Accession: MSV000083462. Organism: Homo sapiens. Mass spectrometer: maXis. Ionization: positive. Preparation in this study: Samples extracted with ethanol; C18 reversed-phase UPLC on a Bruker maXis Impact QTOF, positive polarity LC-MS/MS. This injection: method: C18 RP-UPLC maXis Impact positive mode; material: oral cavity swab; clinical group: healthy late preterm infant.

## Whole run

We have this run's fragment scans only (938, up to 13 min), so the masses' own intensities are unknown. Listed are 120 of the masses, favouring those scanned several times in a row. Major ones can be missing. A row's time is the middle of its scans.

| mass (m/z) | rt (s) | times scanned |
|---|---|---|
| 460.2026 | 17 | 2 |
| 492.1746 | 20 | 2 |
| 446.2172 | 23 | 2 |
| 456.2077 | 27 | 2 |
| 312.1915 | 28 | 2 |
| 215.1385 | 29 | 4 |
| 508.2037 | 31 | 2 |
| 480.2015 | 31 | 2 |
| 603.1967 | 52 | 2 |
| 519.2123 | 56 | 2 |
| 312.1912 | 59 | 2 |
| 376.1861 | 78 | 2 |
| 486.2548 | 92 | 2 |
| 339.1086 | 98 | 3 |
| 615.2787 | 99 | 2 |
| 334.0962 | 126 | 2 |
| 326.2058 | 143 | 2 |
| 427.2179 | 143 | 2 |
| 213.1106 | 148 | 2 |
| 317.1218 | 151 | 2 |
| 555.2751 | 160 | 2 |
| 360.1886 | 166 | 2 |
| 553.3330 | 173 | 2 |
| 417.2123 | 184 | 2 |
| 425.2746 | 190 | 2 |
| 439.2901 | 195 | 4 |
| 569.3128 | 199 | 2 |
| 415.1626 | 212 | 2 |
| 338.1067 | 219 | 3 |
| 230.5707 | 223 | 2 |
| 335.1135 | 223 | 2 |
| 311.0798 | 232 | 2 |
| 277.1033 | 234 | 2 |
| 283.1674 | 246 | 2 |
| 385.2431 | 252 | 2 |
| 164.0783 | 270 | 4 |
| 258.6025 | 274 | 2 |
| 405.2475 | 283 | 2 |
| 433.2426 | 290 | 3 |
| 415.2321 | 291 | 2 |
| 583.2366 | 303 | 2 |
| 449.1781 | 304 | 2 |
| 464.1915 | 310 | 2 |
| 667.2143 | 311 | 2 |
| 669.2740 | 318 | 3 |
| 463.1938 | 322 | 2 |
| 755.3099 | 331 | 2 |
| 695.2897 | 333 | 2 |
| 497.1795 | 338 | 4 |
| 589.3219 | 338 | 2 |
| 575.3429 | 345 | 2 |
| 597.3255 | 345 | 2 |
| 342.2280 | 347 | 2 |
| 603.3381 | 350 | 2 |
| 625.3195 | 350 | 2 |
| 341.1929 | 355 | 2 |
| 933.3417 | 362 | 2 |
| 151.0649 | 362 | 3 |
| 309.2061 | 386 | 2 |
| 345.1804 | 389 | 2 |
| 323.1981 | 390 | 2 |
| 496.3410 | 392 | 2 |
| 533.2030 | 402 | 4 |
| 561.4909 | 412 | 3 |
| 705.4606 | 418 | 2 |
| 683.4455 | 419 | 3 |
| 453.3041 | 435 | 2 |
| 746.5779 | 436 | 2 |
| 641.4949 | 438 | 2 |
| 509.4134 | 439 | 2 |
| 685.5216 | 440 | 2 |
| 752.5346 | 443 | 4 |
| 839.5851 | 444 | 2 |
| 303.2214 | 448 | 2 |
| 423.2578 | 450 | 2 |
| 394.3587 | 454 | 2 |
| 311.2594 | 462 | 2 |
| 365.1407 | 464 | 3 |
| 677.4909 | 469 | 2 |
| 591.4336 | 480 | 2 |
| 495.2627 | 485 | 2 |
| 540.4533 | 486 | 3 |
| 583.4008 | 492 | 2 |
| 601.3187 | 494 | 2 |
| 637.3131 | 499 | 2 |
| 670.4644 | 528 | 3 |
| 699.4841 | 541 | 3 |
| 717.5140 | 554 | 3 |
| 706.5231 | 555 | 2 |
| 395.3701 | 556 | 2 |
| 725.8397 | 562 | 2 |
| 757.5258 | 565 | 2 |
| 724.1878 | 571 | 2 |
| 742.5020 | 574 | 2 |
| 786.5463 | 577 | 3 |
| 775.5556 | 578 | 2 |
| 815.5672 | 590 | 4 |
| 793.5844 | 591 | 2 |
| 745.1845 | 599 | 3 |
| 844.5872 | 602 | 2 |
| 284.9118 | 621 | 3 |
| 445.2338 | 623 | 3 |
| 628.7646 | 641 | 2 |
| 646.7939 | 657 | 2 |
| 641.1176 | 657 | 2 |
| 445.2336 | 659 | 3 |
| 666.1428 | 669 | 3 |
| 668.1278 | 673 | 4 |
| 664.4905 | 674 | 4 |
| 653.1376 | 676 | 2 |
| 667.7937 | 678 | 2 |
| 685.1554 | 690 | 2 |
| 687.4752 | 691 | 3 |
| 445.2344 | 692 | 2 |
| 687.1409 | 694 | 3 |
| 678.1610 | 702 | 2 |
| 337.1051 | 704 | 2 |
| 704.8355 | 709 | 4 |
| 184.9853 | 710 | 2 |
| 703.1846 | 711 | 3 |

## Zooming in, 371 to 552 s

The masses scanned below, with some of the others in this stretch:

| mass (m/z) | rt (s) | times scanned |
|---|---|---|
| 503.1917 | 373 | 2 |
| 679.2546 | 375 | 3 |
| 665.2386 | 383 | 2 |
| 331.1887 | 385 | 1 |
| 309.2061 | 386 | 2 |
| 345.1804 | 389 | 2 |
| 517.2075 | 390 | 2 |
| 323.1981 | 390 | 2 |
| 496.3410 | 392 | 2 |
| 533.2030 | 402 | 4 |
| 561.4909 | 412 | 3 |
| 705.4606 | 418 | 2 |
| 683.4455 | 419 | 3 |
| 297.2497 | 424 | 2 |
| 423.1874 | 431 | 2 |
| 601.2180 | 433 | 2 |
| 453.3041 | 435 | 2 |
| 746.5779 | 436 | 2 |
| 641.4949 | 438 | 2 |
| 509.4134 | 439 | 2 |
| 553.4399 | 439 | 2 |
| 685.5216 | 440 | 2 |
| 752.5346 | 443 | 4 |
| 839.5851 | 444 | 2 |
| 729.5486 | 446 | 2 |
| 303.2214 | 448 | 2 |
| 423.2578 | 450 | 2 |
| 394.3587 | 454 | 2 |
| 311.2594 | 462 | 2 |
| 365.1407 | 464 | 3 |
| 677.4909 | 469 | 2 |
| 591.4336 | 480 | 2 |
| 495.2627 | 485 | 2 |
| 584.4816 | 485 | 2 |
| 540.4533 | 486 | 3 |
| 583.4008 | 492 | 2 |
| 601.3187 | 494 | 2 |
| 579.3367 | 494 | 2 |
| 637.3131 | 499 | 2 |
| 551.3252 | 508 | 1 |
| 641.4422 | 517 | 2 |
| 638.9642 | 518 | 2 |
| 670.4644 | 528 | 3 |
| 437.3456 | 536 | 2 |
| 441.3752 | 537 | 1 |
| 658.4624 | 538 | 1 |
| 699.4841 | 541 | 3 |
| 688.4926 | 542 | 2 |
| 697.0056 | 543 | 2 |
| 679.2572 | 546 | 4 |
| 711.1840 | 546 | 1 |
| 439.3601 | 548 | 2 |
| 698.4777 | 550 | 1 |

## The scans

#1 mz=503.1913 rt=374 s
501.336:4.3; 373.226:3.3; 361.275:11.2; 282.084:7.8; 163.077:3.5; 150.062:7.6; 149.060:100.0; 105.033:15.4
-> Assigned ions: 149.060 C9H9O2+, 105.033 C7H5O+. Ion C26H31O10+, likely [M+H]+ of C26H30O10; structure open. (p = 0.76).
Possible structures for C26H30O10 [M+H]+ (probability):
O=C(CCC(=O)OCCOCCOC(=O)c1ccccc1)OCCOCCOC(=O)c1ccccc1 (in silico) 0.15
something else 0.85

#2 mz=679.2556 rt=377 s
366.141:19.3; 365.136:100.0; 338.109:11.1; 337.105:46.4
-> Candidate ion formulas, none certain: C28H43N2O17+ 0.10. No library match.

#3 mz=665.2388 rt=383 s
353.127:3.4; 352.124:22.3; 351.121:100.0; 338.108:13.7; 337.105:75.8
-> Candidate ion formulas, none certain: C27H41N2O17+ 0.15. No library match.

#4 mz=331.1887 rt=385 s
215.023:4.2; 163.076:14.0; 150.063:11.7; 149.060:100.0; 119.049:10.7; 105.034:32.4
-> Fragment formulas: 149.060 C9H9O2+, 105.034 C7H5O+. Tentatively 2-(2-heptoxyethoxy)ethyl benzoate, CCCCCCCOCCOCCOC(=O)c1ccccc1 (C18H28O4, [M+Na]+). (p = 0.58).
Possible structures for C18H28O4 [M+Na]+ (probability):
2-(2-heptoxyethoxy)ethyl benzoate, CCCCCCCOCCOCCOC(=O)c1ccccc1 0.58
something else 0.42

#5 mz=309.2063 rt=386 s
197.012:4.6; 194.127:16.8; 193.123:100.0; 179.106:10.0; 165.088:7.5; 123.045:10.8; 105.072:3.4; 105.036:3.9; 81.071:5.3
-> Appears at about the same time as scan 4, and together they fit one molecule, C18H28O4, as [M+Na]+ there and [M+H]+ here. The ion is then C18H29O4+.

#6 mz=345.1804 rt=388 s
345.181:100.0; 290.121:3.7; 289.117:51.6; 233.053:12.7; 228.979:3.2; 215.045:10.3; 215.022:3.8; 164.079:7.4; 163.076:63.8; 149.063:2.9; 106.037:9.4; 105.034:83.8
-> Ion C15H31NaO5P+, likely [M+Na]+ of C15H31O5P; structure open. (p = 0.71). Likely class: Organic phosphonic acids and derivatives. A better scan would help confirm this.
Possible structures for C15H31O5P [M+Na]+ (probability):
butyl 3-dibutoxyphosphorylpropanoate, CCCCOC(=O)CCP(=O)(OCCCC)OCCCC 0.33
butyl 2-dibutoxyphosphorylpropanoate, CCCCOC(=O)C(C)P(=O)(OCCCC)OCCCC 0.05
something else 0.62

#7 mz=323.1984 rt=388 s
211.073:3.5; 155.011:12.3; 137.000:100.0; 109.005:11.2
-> Elutes with scan 6, and the two masses fit one molecule, C15H31O5P, as [M+Na]+ there and [M+H]+ here. Assigned product ions: 155.011 C3H8O5P+, 137.000 C3H6O4P+, 109.005 C2H6O3P+. [M+H]+ of C15H31O5P, probably butyl 3-dibutoxyphosphorylpropanoate, CCCCOC(=O)CCP(=O)(OCCCC)OCCCC. (p = 0.72). Likely class: Organic phosphonic acids and derivatives.
Possible structures for C15H31O5P [M+H]+ (probability):
butyl 3-dibutoxyphosphorylpropanoate, CCCCOC(=O)CCP(=O)(OCCCC)OCCCC 0.72
something else 0.28

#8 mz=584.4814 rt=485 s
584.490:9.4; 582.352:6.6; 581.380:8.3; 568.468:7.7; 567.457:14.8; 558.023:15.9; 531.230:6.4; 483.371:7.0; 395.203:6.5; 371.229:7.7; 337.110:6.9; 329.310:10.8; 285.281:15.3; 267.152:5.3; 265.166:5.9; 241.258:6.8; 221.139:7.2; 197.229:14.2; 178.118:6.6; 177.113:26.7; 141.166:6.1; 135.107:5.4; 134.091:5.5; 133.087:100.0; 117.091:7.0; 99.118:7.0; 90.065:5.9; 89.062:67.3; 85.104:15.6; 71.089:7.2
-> Losses from the precursor: NH3 to 567.457. Low-mass fragments fit 99.118 C7H15+. Formula: undetermined. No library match.

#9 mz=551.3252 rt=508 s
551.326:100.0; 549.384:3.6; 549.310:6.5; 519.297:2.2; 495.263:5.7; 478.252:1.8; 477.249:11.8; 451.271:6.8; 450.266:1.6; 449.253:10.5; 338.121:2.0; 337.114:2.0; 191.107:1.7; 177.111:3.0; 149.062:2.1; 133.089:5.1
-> Losses from the precursor: C4H8 to 495.263. Best ion formula, uncertain: C33H44FN2O4+. A better scan would help confirm this.

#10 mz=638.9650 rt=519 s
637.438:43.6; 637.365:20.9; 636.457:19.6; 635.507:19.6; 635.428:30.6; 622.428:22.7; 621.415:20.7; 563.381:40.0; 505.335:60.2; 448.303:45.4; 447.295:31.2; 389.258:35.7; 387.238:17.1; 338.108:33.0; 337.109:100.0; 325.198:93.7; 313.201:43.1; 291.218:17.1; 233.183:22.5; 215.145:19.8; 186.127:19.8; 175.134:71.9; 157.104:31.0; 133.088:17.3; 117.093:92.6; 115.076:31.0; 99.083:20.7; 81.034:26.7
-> Low-mass fragments fit 115.076 C6H11O2+, 81.034 C5H5O+. Formula: undetermined. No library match.

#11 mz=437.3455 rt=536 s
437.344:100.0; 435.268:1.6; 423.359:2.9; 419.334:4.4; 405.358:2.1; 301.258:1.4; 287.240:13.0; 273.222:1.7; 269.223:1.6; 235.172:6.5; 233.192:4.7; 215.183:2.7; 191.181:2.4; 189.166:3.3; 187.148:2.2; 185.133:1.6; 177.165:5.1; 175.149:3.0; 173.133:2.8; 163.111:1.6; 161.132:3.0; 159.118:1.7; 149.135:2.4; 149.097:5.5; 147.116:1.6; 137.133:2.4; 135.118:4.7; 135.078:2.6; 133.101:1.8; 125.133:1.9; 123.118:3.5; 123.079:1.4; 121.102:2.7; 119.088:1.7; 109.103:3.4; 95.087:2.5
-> Low-mass fragments fit 173.133 C13H17+, 161.132 C12H17+, 149.097 C10H13O+, 135.118 C10H15+, 121.102 C9H13+. Formula: undetermined. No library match.

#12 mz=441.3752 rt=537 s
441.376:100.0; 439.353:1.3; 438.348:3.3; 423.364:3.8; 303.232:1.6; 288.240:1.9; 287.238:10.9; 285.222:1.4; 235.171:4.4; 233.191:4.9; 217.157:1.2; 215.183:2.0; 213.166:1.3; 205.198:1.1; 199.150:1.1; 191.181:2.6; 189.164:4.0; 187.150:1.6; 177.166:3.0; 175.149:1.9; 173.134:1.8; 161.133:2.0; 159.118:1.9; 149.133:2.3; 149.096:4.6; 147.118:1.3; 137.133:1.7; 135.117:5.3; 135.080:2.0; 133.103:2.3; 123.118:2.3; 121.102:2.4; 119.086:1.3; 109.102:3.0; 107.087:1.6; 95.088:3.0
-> Low-mass fragments fit 149.133 C11H17+, 149.096 C10H13O+, 135.117 C10H15+, 123.118 C9H15+, 109.102 C8H13+. Formula: undetermined. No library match.

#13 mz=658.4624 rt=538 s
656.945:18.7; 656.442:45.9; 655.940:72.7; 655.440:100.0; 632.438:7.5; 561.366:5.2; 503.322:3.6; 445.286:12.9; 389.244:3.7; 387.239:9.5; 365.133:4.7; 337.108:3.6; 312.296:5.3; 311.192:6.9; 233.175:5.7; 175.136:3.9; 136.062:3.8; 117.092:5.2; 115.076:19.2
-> Low-mass fragments fit 117.092 C6H13O2+, 115.076 C6H11O2+. Formula: undetermined. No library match.

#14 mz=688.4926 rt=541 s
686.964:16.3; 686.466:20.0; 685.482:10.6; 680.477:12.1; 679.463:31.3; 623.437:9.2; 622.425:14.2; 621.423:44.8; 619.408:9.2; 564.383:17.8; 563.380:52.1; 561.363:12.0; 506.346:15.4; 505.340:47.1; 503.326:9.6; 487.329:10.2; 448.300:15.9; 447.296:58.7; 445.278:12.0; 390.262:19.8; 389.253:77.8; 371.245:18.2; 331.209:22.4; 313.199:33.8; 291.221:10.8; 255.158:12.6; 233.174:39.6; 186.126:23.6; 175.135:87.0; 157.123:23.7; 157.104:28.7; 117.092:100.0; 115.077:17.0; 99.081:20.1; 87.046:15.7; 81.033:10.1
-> Low-mass fragments fit 157.123 C9H17O2+, 117.092 C6H13O2+, 99.081 C6H11O+. Formula: undetermined. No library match.

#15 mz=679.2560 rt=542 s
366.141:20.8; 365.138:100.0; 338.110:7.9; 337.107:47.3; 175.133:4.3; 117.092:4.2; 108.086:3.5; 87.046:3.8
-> Candidate ion formulas, none certain: C31H44NaO15+ 0.53. Top candidate: [M+Na]+ of C31H44O15. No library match.

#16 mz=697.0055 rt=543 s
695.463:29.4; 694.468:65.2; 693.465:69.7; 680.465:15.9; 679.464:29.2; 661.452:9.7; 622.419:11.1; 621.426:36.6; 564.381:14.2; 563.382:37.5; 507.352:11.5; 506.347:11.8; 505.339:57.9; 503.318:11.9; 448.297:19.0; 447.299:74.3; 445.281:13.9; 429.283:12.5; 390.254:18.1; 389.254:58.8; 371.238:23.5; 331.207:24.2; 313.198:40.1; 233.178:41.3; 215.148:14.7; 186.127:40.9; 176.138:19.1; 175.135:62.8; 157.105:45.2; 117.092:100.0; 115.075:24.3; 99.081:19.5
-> Low-mass fragments fit 117.092 C6H13O2+, 99.081 C6H11O+. Formula: undetermined. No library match.

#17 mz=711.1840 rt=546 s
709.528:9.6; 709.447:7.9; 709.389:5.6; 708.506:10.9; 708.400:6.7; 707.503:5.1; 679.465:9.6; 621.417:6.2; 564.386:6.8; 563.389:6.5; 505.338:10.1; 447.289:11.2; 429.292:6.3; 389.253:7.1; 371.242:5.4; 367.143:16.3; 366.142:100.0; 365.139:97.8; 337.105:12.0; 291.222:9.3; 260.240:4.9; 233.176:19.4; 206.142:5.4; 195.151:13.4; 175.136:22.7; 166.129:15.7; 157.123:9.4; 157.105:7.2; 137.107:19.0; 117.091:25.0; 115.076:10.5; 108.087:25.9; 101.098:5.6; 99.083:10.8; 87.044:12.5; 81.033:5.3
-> Low-mass fragments fit 157.123 C9H17O2+, 137.107 C8H13N2+, 115.076 C6H11O2+, 87.044 C4H7O2+. Formula: undetermined. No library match.

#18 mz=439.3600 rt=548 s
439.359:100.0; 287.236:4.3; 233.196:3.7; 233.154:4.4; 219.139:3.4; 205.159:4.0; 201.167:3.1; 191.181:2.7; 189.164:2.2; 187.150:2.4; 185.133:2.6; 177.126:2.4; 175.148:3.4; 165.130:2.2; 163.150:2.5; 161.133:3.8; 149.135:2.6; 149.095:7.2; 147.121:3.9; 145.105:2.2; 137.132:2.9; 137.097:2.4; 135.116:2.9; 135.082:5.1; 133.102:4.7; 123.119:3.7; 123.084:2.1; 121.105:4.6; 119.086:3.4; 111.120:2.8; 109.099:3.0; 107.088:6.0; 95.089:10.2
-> Low-mass fragments fit 161.133 C12H17+, 137.132 C10H17+, 135.116 C10H15+, 133.102 C10H13+, 119.086 C9H11+. Formula: undetermined. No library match.

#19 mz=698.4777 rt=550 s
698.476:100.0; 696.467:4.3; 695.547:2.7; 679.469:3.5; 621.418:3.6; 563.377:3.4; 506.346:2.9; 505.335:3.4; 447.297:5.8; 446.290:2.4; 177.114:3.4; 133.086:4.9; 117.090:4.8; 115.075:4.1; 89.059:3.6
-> Best ion formula, uncertain: C38H69NO8P+. A better scan would help confirm this.

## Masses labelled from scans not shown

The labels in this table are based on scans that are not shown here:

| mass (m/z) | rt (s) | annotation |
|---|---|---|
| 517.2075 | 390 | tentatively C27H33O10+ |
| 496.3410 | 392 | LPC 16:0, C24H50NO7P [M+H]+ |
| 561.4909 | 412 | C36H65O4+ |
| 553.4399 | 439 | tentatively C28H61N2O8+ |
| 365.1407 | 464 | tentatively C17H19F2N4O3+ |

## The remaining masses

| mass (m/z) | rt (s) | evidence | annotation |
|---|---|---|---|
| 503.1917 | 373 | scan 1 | probably C26H30O10 [M+H]+ |
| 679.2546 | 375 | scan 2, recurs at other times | unassigned (perhaps background, or a peak's tail) |
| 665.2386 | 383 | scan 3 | unassigned |
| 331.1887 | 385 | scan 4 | tentatively 2-(2-heptoxyethoxy)ethyl benzoate, C18H28O4 [M+Na]+, usually a lab contaminant |
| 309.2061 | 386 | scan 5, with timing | probably [M+H]+ of the molecule that gives 331.1887 (tentatively 2-(2-heptoxyethoxy)ethyl benzoate), usually a lab contaminant |
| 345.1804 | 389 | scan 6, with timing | probably [M+Na]+ of the molecule that gives 323.1981 (likely butyl 3-dibutoxyphosphorylpropanoate), usually a lab contaminant |
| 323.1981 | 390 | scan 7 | likely butyl 3-dibutoxyphosphorylpropanoate, C15H31O5P [M+H]+, usually a lab contaminant |
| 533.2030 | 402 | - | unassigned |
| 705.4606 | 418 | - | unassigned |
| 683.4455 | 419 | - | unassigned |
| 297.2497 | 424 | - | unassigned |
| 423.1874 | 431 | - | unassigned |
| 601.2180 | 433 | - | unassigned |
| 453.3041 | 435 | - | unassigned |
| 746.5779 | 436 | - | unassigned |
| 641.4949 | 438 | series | probably a PEG-type polymer or detergent, in a series 44.026 Da apart in neutral mass |
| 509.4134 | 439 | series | probably a PEG-type polymer or detergent, in a series 44.026 Da apart in neutral mass |
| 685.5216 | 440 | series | probably a PEG-type polymer or detergent, in a series 44.026 Da apart in neutral mass |
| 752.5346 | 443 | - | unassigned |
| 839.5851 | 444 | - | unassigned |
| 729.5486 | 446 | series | probably a PEG-type polymer or detergent, in a series 44.026 Da apart in neutral mass |
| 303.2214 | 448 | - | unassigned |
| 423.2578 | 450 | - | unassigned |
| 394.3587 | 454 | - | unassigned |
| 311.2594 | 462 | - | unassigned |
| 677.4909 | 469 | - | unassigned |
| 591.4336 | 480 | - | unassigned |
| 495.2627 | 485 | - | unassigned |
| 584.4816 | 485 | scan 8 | unassigned |
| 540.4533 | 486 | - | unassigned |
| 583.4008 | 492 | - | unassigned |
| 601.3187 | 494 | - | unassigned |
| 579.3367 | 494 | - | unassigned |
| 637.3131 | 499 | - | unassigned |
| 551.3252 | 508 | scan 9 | tentatively C33H44FN2O4+ |
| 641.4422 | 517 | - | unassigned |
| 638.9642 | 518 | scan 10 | unassigned |
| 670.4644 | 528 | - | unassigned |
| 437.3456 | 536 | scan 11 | unassigned |
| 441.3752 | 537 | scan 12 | unassigned |
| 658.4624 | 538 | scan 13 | unassigned |
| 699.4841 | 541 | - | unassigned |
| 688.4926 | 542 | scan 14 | unassigned |
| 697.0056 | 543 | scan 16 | unassigned |
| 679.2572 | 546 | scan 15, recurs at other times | unassigned (perhaps background, or a peak's tail) |
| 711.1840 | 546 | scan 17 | unassigned |
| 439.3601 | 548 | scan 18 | unassigned |
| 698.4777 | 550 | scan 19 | tentatively C38H69NO8P+ |

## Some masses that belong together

- At 385 s, 2 masses probably come from one molecule, tentatively 2-(2-heptoxyethoxy)ethyl benzoate (C18H28O4), usually a lab contaminant: 331.1887 [M+Na]+ and 309.2061 [M+H]+.
- At 390 s, 2 masses probably come from one molecule, likely butyl 3-dibutoxyphosphorylpropanoate (C15H31O5P), usually a lab contaminant: 323.1981 [M+H]+ and 345.1804 [M+Na]+.